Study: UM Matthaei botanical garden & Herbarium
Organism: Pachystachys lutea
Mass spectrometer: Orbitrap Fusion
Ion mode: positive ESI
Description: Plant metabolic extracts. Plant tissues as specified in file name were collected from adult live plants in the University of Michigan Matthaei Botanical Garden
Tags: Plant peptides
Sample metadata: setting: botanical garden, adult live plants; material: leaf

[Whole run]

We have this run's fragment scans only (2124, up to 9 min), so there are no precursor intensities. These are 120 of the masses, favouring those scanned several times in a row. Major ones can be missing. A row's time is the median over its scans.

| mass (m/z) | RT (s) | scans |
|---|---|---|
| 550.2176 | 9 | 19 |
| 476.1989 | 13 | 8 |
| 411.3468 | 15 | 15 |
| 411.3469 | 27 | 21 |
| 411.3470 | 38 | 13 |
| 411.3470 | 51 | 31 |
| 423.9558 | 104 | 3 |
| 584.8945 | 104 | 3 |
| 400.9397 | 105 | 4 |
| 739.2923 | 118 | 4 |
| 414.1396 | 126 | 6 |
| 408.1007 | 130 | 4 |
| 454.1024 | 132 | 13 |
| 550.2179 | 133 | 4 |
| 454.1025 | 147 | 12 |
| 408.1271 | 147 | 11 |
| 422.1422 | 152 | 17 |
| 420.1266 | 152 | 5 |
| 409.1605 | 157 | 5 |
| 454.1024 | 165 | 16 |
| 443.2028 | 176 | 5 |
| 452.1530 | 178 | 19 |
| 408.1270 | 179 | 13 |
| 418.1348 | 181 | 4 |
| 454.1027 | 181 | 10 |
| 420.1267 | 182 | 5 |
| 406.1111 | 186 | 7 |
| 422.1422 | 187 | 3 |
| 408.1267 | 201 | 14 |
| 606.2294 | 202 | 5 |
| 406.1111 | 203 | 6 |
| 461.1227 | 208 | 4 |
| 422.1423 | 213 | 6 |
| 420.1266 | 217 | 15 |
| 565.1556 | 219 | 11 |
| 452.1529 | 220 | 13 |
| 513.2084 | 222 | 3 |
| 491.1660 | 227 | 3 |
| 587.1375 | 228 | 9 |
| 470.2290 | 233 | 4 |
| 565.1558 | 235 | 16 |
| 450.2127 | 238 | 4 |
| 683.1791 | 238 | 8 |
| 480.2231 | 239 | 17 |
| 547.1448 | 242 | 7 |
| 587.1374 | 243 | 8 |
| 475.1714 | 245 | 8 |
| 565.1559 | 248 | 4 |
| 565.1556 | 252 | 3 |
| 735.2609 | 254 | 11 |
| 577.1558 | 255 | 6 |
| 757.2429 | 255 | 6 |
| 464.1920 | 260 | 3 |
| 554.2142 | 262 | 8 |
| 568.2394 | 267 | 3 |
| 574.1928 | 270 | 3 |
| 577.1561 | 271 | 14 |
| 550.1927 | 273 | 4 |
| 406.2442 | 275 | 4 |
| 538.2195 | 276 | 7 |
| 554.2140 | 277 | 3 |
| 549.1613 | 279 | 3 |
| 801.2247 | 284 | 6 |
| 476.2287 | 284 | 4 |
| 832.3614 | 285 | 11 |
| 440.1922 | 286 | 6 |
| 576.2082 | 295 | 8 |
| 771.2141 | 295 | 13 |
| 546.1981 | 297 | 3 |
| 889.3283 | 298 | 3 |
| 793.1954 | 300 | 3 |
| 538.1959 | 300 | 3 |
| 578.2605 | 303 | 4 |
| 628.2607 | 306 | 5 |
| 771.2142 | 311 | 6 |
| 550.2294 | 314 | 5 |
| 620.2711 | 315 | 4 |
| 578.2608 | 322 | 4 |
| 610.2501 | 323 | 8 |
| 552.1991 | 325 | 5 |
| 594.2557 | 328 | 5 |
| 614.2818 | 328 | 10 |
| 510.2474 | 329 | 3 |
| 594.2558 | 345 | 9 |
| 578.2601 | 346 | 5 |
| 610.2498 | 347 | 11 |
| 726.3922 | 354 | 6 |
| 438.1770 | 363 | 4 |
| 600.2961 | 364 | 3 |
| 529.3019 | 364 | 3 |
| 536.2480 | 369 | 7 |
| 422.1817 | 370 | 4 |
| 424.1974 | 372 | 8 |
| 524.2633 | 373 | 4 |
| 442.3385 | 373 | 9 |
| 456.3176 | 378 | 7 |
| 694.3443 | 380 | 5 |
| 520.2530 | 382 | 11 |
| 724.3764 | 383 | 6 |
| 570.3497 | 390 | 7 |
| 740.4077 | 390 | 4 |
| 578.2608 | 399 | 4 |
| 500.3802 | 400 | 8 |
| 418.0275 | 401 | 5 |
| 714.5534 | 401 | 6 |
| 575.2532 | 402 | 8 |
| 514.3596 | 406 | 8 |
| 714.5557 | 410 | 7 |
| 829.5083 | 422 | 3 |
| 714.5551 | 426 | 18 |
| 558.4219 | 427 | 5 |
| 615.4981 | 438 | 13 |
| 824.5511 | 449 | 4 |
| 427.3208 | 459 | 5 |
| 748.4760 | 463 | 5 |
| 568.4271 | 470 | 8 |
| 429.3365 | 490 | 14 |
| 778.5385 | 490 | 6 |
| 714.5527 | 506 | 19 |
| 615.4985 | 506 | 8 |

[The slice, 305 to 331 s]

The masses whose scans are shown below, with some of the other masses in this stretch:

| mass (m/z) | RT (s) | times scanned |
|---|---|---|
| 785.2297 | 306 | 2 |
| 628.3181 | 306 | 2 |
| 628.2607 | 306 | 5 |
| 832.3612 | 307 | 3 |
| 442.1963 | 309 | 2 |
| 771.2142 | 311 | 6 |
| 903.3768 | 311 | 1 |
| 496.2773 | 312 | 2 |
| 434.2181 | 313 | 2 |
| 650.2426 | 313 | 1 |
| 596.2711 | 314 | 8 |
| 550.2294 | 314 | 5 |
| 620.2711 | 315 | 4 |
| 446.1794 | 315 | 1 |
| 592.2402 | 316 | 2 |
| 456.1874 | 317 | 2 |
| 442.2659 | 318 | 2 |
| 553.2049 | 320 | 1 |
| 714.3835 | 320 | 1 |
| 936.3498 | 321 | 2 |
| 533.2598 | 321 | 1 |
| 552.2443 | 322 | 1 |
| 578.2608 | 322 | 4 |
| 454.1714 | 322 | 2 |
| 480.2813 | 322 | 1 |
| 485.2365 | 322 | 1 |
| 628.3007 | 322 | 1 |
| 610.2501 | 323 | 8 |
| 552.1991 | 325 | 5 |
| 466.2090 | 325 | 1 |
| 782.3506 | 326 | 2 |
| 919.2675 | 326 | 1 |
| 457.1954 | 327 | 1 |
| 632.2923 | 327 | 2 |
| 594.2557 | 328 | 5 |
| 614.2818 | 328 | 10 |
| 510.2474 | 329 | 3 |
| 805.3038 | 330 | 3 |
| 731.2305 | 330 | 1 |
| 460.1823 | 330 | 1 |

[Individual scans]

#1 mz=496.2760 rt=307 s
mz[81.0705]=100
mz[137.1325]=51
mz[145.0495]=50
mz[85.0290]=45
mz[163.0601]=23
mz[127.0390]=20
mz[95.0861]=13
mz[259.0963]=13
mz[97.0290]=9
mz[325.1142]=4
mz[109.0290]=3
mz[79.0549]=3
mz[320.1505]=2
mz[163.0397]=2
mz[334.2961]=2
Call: Tentatively Jasminoside N, CC(C)=CCCC(C)=CCOC1OC(COC2OC(CO)C(O)C(O)C2O)C(O)C(O)C1O or a related isomer (C22H38O11, [M+NH4]+). Confidence 0.51.
Assigned peaks: 81.0705 C6H9+; 85.0290 C4H5O2+; 95.0861 C7H11+; 97.0290 C5H5O2+; 127.0390 C6H7O3+; 137.1325 C10H17+; 145.0495 C6H9O4+; 163.0601 C6H11O5+; 259.0963 C15H15O4+
Possible structures for C22H38O11 [M+NH4]+ (probability): 0.12 Jasminoside N, CC(C)=CCCC(C)=CCOC1OC(COC2OC(CO)C(O)C(O)C2O)C(O)C(O)C1O; 0.09 C=CC(C)(CCC=C(C)C)OC1OC(CO)C(OC2OC(CO)C(O)C(O)C2O)C(O)C1O; 0.06 CC(C)=CCCC(C)=CCOC1OC(CO)C(OC2OC(CO)C(O)C(O)C2O)C(O)C1O; 0.03 C=CC(C)(CCC=C(C)C)OC1OC(COC2OC(CO)C(O)C(O)C2O)C(O)C(O)C1O (in silico); 0.70 not listed

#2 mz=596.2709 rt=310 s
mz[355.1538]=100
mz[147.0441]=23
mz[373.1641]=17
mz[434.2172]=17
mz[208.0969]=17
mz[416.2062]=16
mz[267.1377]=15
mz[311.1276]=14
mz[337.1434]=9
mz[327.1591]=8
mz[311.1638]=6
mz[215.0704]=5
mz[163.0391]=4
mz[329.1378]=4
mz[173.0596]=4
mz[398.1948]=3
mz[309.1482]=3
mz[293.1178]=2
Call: Composition C29H42NO12+; not identified further. Confidence 0.93.
Assigned peaks: 147.0441 C9H7O2+; 208.0969 C11H14NO3+; 215.0704 C13H11O3+; 267.1377 C18H19O2+; 311.1276 C19H19O4+; 311.1638 C20H23O3+; 327.1591 C20H23O4+; 355.1538 C21H23O5+; 373.1641 C21H25O6+; 416.2062 C23H30NO6+; 434.2172 C23H32NO7+

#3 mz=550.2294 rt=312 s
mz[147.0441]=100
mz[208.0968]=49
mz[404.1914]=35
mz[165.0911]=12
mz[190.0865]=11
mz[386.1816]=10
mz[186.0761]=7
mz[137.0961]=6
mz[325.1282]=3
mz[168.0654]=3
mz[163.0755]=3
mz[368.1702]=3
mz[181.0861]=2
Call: Likely formula C27H35NO11 ([M+H]+, ion C27H36NO11+). Confidence 0.73.
Assigned peaks: 137.0961 C9H13O+; 147.0441 C9H7O2+; 165.0911 C10H13O2+; 186.0761 C8H12NO4+; 190.0865 C11H12NO2+; 208.0968 C11H14NO3+; 386.1816 C18H28NO8+; 404.1914 C18H30NO9+

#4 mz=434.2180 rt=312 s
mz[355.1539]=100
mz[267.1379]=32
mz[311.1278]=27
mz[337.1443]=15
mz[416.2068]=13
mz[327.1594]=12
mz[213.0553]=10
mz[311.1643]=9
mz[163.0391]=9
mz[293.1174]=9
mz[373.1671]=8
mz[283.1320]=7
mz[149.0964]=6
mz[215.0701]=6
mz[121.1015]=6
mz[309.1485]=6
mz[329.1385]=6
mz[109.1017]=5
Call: Ion formula probably C23H32NO7+. Confidence 0.79.
Assigned peaks: 109.1017 C8H13+; 121.1015 C9H13+; 149.0964 C10H13O+; 163.0391 C9H7O3+; 213.0553 C13H9O3+; 215.0701 C13H11O3+; 267.1379 C18H19O2+; 309.1485 C20H21O3+; 311.1643 C20H23O3+; 327.1594 C20H23O4+; 329.1385 C19H21O5+; 337.1443 C21H21O4+; 355.1539 C21H23O5+; 416.2068 C23H30NO6+ (loss of H2O)

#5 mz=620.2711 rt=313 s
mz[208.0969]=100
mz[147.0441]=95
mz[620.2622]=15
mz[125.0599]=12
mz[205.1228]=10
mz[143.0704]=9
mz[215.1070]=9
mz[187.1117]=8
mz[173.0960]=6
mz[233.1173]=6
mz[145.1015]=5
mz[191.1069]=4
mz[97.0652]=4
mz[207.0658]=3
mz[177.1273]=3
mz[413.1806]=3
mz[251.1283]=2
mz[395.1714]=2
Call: Ion formula probably C31H42NO12+. Confidence 0.51.
Assigned peaks: 125.0599 C7H9O2+; 143.0704 C7H11O3+; 145.1015 C11H13+; 147.0441 C9H7O2+; 173.0960 C12H13O+; 187.1117 C13H15O+; 191.1069 C12H15O2+; 205.1228 C13H17O2+; 208.0969 C11H14NO3+; 215.1070 C14H15O2+; 233.1173 C14H17O3+

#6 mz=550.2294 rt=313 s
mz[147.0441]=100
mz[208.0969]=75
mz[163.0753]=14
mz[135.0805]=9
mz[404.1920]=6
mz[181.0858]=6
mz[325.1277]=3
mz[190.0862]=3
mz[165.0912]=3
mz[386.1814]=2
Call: Likely formula C27H35NO11 ([M+H]+, ion C27H36NO11+). Confidence 0.74.
Assigned peaks: 135.0805 C9H11O+; 147.0441 C9H7O2+; 163.0753 C10H11O2+; 181.0858 C10H13O3+; 208.0969 C11H14NO3+; 404.1920 C18H30NO9+

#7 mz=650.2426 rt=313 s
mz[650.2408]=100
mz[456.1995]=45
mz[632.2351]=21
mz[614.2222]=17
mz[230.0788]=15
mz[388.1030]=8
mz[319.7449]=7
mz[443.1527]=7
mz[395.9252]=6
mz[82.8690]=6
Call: Ion formula probably C29H41NNaO14+. Another ion of the same compound would help confirm this. Confidence 0.79.
Assigned peaks: 230.0788 C11H13NNaO3+; 388.1030 C19H18NO8+; 443.1527 C18H28NaO11+; 456.1995 C23H31NNaO7+; 650.2408 C29H41NNaO14+ (precursor)

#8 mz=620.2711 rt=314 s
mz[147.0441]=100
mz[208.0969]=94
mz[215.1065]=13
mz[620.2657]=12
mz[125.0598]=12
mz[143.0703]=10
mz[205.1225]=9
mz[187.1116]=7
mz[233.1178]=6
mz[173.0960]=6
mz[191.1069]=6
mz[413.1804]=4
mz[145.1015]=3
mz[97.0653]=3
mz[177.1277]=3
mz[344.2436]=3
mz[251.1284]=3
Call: Ion formula probably C31H42NO12+. Confidence 0.51.
Assigned peaks: 125.0598 C7H9O2+; 143.0703 C7H11O3+; 147.0441 C9H7O2+; 173.0960 C12H13O+; 187.1116 C13H15O+; 191.1069 C12H15O2+; 205.1225 C13H17O2+; 208.0969 C11H14NO3+; 215.1065 C14H15O2+; 233.1178 C14H17O3+; 413.1804 C20H29O9+; 620.2657 C31H42NO12+ (precursor)

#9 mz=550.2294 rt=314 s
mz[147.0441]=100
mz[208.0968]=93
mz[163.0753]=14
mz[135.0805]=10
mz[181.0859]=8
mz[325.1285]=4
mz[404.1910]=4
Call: Likely formula C27H35NO11 ([M+H]+, ion C27H36NO11+). Confidence 0.74.
Assigned peaks: 135.0805 C9H11O+; 147.0441 C9H7O2+; 163.0753 C10H11O2+; 181.0859 C10H13O3+; 208.0968 C11H14NO3+

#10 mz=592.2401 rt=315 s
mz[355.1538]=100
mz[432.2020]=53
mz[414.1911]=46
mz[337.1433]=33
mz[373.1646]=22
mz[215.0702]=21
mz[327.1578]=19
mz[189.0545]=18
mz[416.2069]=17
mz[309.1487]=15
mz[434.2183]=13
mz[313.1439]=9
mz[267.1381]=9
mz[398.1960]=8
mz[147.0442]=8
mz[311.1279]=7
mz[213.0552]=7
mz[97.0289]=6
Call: Likely formula C29H37NO12 ([M+H]+, ion C29H38NO12+). Confidence 0.76.
Assigned peaks: 97.0289 C5H5O2+; 147.0442 C9H7O2+; 189.0545 C11H9O3+; 213.0552 C13H9O3+; 215.0702 C13H11O3+; 267.1381 C18H19O2+; 309.1487 C20H21O3+; 311.1279 C19H19O4+; 313.1439 C19H21O4+; 337.1433 C21H21O4+; 355.1538 C21H23O5+; 373.1646 C21H25O6+; 398.1960 C23H28NO5+; 414.1911 C23H28NO6+; 416.2069 C23H30NO6+; 432.2020 C23H30NO7+; 434.2183 C23H32NO7+

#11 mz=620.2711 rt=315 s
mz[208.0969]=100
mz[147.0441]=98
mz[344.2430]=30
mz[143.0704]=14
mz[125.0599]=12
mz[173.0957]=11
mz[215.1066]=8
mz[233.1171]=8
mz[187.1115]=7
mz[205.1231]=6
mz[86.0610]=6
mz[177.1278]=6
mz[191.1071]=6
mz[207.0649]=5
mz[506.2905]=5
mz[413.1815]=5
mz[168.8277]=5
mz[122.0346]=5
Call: Formula candidates: C31H42NO12+ 0.64. Assuming C31H42NO12+: fragment formulas: 413.1815 C20H29O9+, 344.2430 C18H34NO5+, 233.1171 C14H17O3+, 215.1066 C14H15O2+, 208.0969 C11H14NO3+, 207.0649 C11H11O4+, 205.1231 C13H17O2+, 191.1071 C12H15O2+, 187.1115 C13H15O+, 177.1278 C12H17O+, 173.0957 C12H13O+, 147.0441 C9H7O2+, 143.0704 C7H11O3+, 125.0599 C7H9O2+. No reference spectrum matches.

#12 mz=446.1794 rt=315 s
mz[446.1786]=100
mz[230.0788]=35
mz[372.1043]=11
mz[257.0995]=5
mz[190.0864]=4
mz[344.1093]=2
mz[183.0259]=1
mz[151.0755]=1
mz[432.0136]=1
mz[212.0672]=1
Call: No formula scored well. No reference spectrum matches.

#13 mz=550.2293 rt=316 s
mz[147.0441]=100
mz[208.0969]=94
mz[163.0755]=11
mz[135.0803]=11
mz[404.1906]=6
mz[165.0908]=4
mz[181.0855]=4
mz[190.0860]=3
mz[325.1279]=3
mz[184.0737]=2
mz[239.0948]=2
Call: Likely formula C27H35NO11 ([M+H]+, ion C27H36NO11+). Confidence 0.74.
Assigned peaks: 135.0803 C9H11O+; 147.0441 C9H7O2+; 163.0755 C10H11O2+; 165.0908 C10H13O2+; 208.0969 C11H14NO3+; 404.1906 C18H30NO9+

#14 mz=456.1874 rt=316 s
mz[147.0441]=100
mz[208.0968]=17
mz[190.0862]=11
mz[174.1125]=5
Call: Ion formula probably C21H30NO10+. Confidence 0.68.
Assigned peaks: 147.0441 C9H7O2+; 174.1125 C8H16NO3+; 190.0862 C11H12NO2+; 208.0968 C11H14NO3+

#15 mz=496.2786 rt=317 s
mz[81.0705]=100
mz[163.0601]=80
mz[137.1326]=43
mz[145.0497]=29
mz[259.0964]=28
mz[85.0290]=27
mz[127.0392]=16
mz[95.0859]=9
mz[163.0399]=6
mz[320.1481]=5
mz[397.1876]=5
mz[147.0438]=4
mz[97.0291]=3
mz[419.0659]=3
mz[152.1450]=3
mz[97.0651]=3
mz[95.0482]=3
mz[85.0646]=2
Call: Tentatively Jasminoside N, CC(C)=CCCC(C)=CCOC1OC(COC2OC(CO)C(O)C(O)C2O)C(O)C(O)C1O or a related isomer (C22H38O11, [M+NH4]+). Confidence 0.50.
Assigned peaks: 81.0705 C6H9+; 85.0290 C4H5O2+; 95.0859 C7H11+; 127.0392 C6H7O3+; 137.1326 C10H17+; 145.0497 C6H9O4+; 163.0399 C9H7O3+; 163.0601 C6H11O5+; 259.0964 C15H15O4+; 397.1876 C20H29O8+
Possible structures for C22H38O11 [M+NH4]+ (probability): 0.12 Jasminoside N, CC(C)=CCCC(C)=CCOC1OC(COC2OC(CO)C(O)C(O)C2O)C(O)C(O)C1O; 0.09 C=CC(C)(CCC=C(C)C)OC1OC(CO)C(OC2OC(CO)C(O)C(O)C2O)C(O)C1O; 0.06 CC(C)=CCCC(C)=CCOC1OC(CO)C(OC2OC(CO)C(O)C(O)C2O)C(O)C1O; 0.03 C=CC(C)(CCC=C(C)C)OC1OC(COC2OC(CO)C(O)C(O)C2O)C(O)C(O)C1O (in silico); 0.70 not listed

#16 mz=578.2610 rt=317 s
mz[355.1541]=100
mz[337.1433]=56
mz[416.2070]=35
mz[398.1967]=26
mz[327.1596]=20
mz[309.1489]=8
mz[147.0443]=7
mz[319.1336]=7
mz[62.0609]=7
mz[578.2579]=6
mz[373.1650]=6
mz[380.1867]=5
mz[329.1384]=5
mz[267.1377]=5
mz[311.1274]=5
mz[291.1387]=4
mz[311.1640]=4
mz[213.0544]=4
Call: Ion formula probably C29H40NO11+. Confidence 0.78.
Assigned peaks: 62.0609 C2H8NO+; 147.0443 C9H7O2+; 267.1377 C18H19O2+; 309.1489 C20H21O3+; 311.1274 C19H19O4+; 327.1596 C20H23O4+; 329.1384 C19H21O5+; 337.1433 C21H21O4+; 355.1541 C21H23O5+; 373.1650 C21H25O6+; 380.1867 C23H26NO4+; 398.1967 C23H28NO5+; 416.2070 C23H30NO6+; 578.2579 C29H40NO11+ (precursor)

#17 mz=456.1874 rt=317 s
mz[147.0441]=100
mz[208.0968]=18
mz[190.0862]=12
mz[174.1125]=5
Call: Ion formula probably C21H30NO10+. Confidence 0.68.
Assigned peaks: 147.0441 C9H7O2+; 174.1125 C8H16NO3+; 190.0862 C11H12NO2+; 208.0968 C11H14NO3+

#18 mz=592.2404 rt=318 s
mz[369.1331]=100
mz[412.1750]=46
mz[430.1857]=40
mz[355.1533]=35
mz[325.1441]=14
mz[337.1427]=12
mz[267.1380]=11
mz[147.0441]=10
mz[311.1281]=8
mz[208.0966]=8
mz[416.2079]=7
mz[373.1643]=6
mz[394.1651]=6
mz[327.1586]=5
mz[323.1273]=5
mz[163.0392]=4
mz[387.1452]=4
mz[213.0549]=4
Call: Likely formula C29H37NO12 ([M+H]+, ion C29H38NO12+). This scan alone may not settle the call. Confidence 0.70.
Assigned peaks: 147.0441 C9H7O2+; 163.0392 C9H7O3+; 208.0966 C11H14NO3+; 267.1380 C18H19O2+; 311.1281 C19H19O4+; 323.1273 C20H19O4+; 325.1441 C20H21O4+; 327.1586 C20H23O4+; 337.1427 C21H21O4+; 355.1533 C21H23O5+; 369.1331 C21H21O6+; 373.1643 C21H25O6+; 387.1452 C21H23O7+; 394.1651 C23H24NO5+; 412.1750 C23H26NO6+; 416.2079 C23H30NO6+; 430.1857 C23H28NO7+

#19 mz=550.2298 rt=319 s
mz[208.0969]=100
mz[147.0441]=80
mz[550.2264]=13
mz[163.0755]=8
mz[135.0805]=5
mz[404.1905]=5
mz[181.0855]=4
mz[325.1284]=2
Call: Likely formula C27H35NO11 ([M+H]+, ion C27H36NO11+). Confidence 0.74.
Assigned peaks: 135.0805 C9H11O+; 147.0441 C9H7O2+; 163.0755 C10H11O2+; 181.0855 C10H13O3+; 208.0969 C11H14NO3+; 404.1905 C18H30NO9+; 550.2264 C27H36NO11+ (precursor)

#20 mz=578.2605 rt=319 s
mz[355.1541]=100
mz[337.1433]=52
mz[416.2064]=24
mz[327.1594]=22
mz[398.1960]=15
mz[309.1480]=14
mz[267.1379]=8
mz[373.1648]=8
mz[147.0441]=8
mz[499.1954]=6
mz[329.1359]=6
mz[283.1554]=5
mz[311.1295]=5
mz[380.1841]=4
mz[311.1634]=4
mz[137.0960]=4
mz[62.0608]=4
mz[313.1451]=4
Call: Ion formula probably C29H40NO11+. Confidence 0.78.
Assigned peaks: 147.0441 C9H7O2+; 267.1379 C18H19O2+; 283.1554 C15H23O5+; 309.1480 C20H21O3+; 311.1634 C20H23O3+; 327.1594 C20H23O4+; 337.1433 C21H21O4+; 355.1541 C21H23O5+; 373.1648 C21H25O6+; 398.1960 C23H28NO5+; 416.2064 C23H30NO6+; 499.1954 C27H31O9+

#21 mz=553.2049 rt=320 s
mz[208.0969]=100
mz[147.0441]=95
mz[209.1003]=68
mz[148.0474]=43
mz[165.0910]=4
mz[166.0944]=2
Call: No formula scored well. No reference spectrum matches.

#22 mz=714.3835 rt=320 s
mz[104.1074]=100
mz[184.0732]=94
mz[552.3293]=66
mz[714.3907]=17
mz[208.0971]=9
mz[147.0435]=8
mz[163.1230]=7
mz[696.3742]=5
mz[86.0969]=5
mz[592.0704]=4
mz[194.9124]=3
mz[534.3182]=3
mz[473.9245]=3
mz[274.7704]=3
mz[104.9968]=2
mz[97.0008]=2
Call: Mass differences fit C6H10O5 to 552.3293. By mass alone: 163.1230 C10H15N2+, 104.1074 C5H14NO+. Often a marker: 104.1074 (choline); isomers are possible. Formula candidates: C38H53N5NaO7+ 0.09. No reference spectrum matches.

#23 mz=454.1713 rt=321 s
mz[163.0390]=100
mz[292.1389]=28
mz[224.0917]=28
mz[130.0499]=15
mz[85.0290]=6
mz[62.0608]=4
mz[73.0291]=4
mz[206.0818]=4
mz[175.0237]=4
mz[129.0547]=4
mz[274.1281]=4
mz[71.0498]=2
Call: Composition C21H28NO10+; not identified further. Confidence 0.94.
Assigned peaks: 62.0608 C2H8NO+; 73.0291 C3H5O2+; 85.0290 C4H5O2+; 130.0499 C5H8NO3+; 163.0390 C9H7O3+; 175.0237 C6H7O6+; 206.0818 C11H12NO3+; 224.0917 C11H14NO4+; 292.1389 C12H22NO7+

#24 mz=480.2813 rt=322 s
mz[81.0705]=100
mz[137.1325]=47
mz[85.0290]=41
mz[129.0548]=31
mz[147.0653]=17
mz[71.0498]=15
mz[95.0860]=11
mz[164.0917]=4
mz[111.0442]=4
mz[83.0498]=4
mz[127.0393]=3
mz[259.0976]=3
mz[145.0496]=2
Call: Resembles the [M+NH4]+ spectrum of Linalyl beta-vicianoside (C=CC(C)(CCC=C(C)C)OC1OC(COC2OCC(O)C(O)C2O)C(O)C(O)C1O, m/z 466.2647); the precursor differs by +CH2. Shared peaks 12, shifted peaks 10. Ion C22H42NO10+, neutral C22H38O10. Reads as one more CH2 (methylated form or homolog). The scaffold is a hypothesis.
Assigned peaks: 71.0498 C4H7O+; 81.0705 C6H9+; 83.0498 C5H7O+; 85.0290 C4H5O2+; 95.0860 C7H11+; 111.0442 C6H7O2+; 127.0393 C6H7O3+; 129.0548 C6H9O3+; 137.1325 C10H17+; 145.0496 C6H9O4+; 147.0653 C6H11O4+; 164.0917 C6H14NO4+

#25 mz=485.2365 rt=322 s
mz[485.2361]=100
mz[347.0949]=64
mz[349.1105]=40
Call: Appears at about the same time as scan 24, and together they fit one molecule, C22H38O10, as [M+NH4]+ there and [M+Na]+ here. Tentatively Linalool-3-Rutinoside, C=CC(C)(CCC=C(C)C)OC1OC(COC2OC(C)C(O)C(O)C2O)C(O)C(O)C1O or a related isomer (C22H38O10, [M+Na]+). Confidence 0.51.
Assigned peaks: 347.0949 C12H20NaO10+; 349.1105 C12H22NaO10+; 485.2361 C22H38NaO10+ (precursor)
Possible structures for C22H38O10 [M+Na]+ (probability): 0.27 Linalool-3-Rutinoside, C=CC(C)(CCC=C(C)C)OC1OC(COC2OC(C)C(O)C(O)C2O)C(O)C(O)C1O; 0.05 C=CC(C)(CCC=C(C)C)OC1OC(CO)C(O)C(OC2OC(C)C(O)C(O)C2O)C1O; 0.04 C=CC(C)(CCC=C(C)C)OC1OC(CO)C(O)C(O)C1OC1OC(C)C(O)C(O)C1O; 0.64 not listed

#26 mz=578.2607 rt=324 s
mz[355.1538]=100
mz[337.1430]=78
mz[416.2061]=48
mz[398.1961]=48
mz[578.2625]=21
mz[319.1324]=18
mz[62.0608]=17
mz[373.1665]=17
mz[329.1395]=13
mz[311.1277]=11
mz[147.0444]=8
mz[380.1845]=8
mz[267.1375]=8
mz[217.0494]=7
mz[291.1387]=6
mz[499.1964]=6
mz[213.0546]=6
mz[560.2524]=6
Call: Ion formula probably C29H40NO11+. Confidence 0.78.
Assigned peaks: 62.0608 C2H8NO+; 147.0444 C9H7O2+; 213.0546 C13H9O3+; 217.0494 C12H9O4+; 267.1375 C18H19O2+; 291.1387 C20H19O2+; 311.1277 C19H19O4+; 329.1395 C19H21O5+; 337.1430 C21H21O4+; 355.1538 C21H23O5+; 373.1665 C21H25O6+; 380.1845 C23H26NO4+; 398.1961 C23H28NO5+; 416.2061 C23H30NO6+; 499.1964 C27H31O9+; 578.2625 C29H40NO11+ (precursor)

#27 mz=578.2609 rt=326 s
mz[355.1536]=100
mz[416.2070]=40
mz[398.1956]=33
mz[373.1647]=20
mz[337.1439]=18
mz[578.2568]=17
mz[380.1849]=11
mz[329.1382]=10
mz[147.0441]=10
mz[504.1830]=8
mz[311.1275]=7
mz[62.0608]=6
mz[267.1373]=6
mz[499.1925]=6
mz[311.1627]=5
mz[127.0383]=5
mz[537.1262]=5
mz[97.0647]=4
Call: Ion formula probably C29H40NO11+. Confidence 0.78.
Assigned peaks: 62.0608 C2H8NO+; 97.0647 C6H9O+; 127.0383 C6H7O3+; 147.0441 C9H7O2+; 267.1373 C18H19O2+; 311.1275 C19H19O4+; 329.1382 C19H21O5+; 337.1439 C21H21O4+; 355.1536 C21H23O5+; 373.1647 C21H25O6+; 380.1849 C23H26NO4+; 398.1956 C23H28NO5+; 416.2070 C23H30NO6+; 578.2568 C29H40NO11+ (precursor)

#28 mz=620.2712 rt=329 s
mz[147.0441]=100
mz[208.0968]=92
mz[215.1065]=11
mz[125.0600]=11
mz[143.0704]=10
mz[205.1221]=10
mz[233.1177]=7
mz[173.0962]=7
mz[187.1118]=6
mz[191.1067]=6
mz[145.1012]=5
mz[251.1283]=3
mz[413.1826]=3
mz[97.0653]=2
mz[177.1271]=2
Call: Ion formula probably C31H42NO12+. Confidence 0.51.
Assigned peaks: 125.0600 C7H9O2+; 143.0704 C7H11O3+; 145.1012 C11H13+; 147.0441 C9H7O2+; 173.0962 C12H13O+; 187.1118 C13H15O+; 191.1067 C12H15O2+; 205.1221 C13H17O2+; 208.0968 C11H14NO3+; 215.1065 C14H15O2+; 233.1177 C14H17O3+

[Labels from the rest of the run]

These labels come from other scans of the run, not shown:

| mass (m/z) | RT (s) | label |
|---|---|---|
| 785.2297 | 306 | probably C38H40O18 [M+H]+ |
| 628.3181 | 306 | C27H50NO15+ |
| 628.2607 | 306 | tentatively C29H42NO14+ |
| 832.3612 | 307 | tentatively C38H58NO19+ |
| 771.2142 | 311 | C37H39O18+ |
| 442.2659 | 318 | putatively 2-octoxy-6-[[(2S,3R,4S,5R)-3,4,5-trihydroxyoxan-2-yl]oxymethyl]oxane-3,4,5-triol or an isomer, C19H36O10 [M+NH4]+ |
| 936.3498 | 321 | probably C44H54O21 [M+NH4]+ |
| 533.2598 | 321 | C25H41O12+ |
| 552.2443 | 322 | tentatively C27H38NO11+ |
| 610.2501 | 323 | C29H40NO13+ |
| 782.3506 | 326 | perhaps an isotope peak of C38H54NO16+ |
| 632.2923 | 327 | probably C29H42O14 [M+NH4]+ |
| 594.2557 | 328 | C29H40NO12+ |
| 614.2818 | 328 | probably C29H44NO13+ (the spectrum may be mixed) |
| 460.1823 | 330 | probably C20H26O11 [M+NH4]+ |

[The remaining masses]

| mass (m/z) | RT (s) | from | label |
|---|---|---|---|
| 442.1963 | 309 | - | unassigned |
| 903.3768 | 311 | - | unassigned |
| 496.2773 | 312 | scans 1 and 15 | tentatively Jasminoside N or an isomer, C22H38O11 [M+NH4]+ |
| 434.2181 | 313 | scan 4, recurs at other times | tentatively C23H32NO7+ (perhaps background, or a peak's tail) |
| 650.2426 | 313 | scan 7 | tentatively C29H41NNaO14+ |
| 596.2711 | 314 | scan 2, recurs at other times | C29H42NO12+ (perhaps background, or a peak's tail) |
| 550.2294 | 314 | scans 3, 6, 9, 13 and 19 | probably C27H35NO11 [M+H]+ |
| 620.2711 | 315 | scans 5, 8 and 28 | tentatively C31H42NO12+ |
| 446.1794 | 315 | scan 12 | unassigned |
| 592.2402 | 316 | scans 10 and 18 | probably C29H37NO12 [M+H]+ |
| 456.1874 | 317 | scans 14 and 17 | tentatively C21H30NO10+ |
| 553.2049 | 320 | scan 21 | unassigned |
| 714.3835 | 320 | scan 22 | unassigned |
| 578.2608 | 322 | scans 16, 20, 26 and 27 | tentatively C29H40NO11+ |
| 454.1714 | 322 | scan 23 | C21H28NO10+ |
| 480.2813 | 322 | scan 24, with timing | probably [M+NH4]+ of the molecule that gives 485.2365 (tentatively Linalool-3-Rutinoside or an isomer) |
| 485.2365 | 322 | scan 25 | tentatively Linalool-3-Rutinoside or an isomer, C22H38O10 [M+Na]+ |
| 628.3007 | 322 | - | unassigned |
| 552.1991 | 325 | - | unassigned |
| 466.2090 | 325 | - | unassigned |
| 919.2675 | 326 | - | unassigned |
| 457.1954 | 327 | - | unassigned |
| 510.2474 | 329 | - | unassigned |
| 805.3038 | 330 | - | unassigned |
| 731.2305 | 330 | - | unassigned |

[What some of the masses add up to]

- At 322 s, 2 masses probably come from one molecule, tentatively Linalool-3-Rutinoside or an isomer (C22H38O10): 485.2365 [M+Na]+ and 480.2813 [M+NH4]+.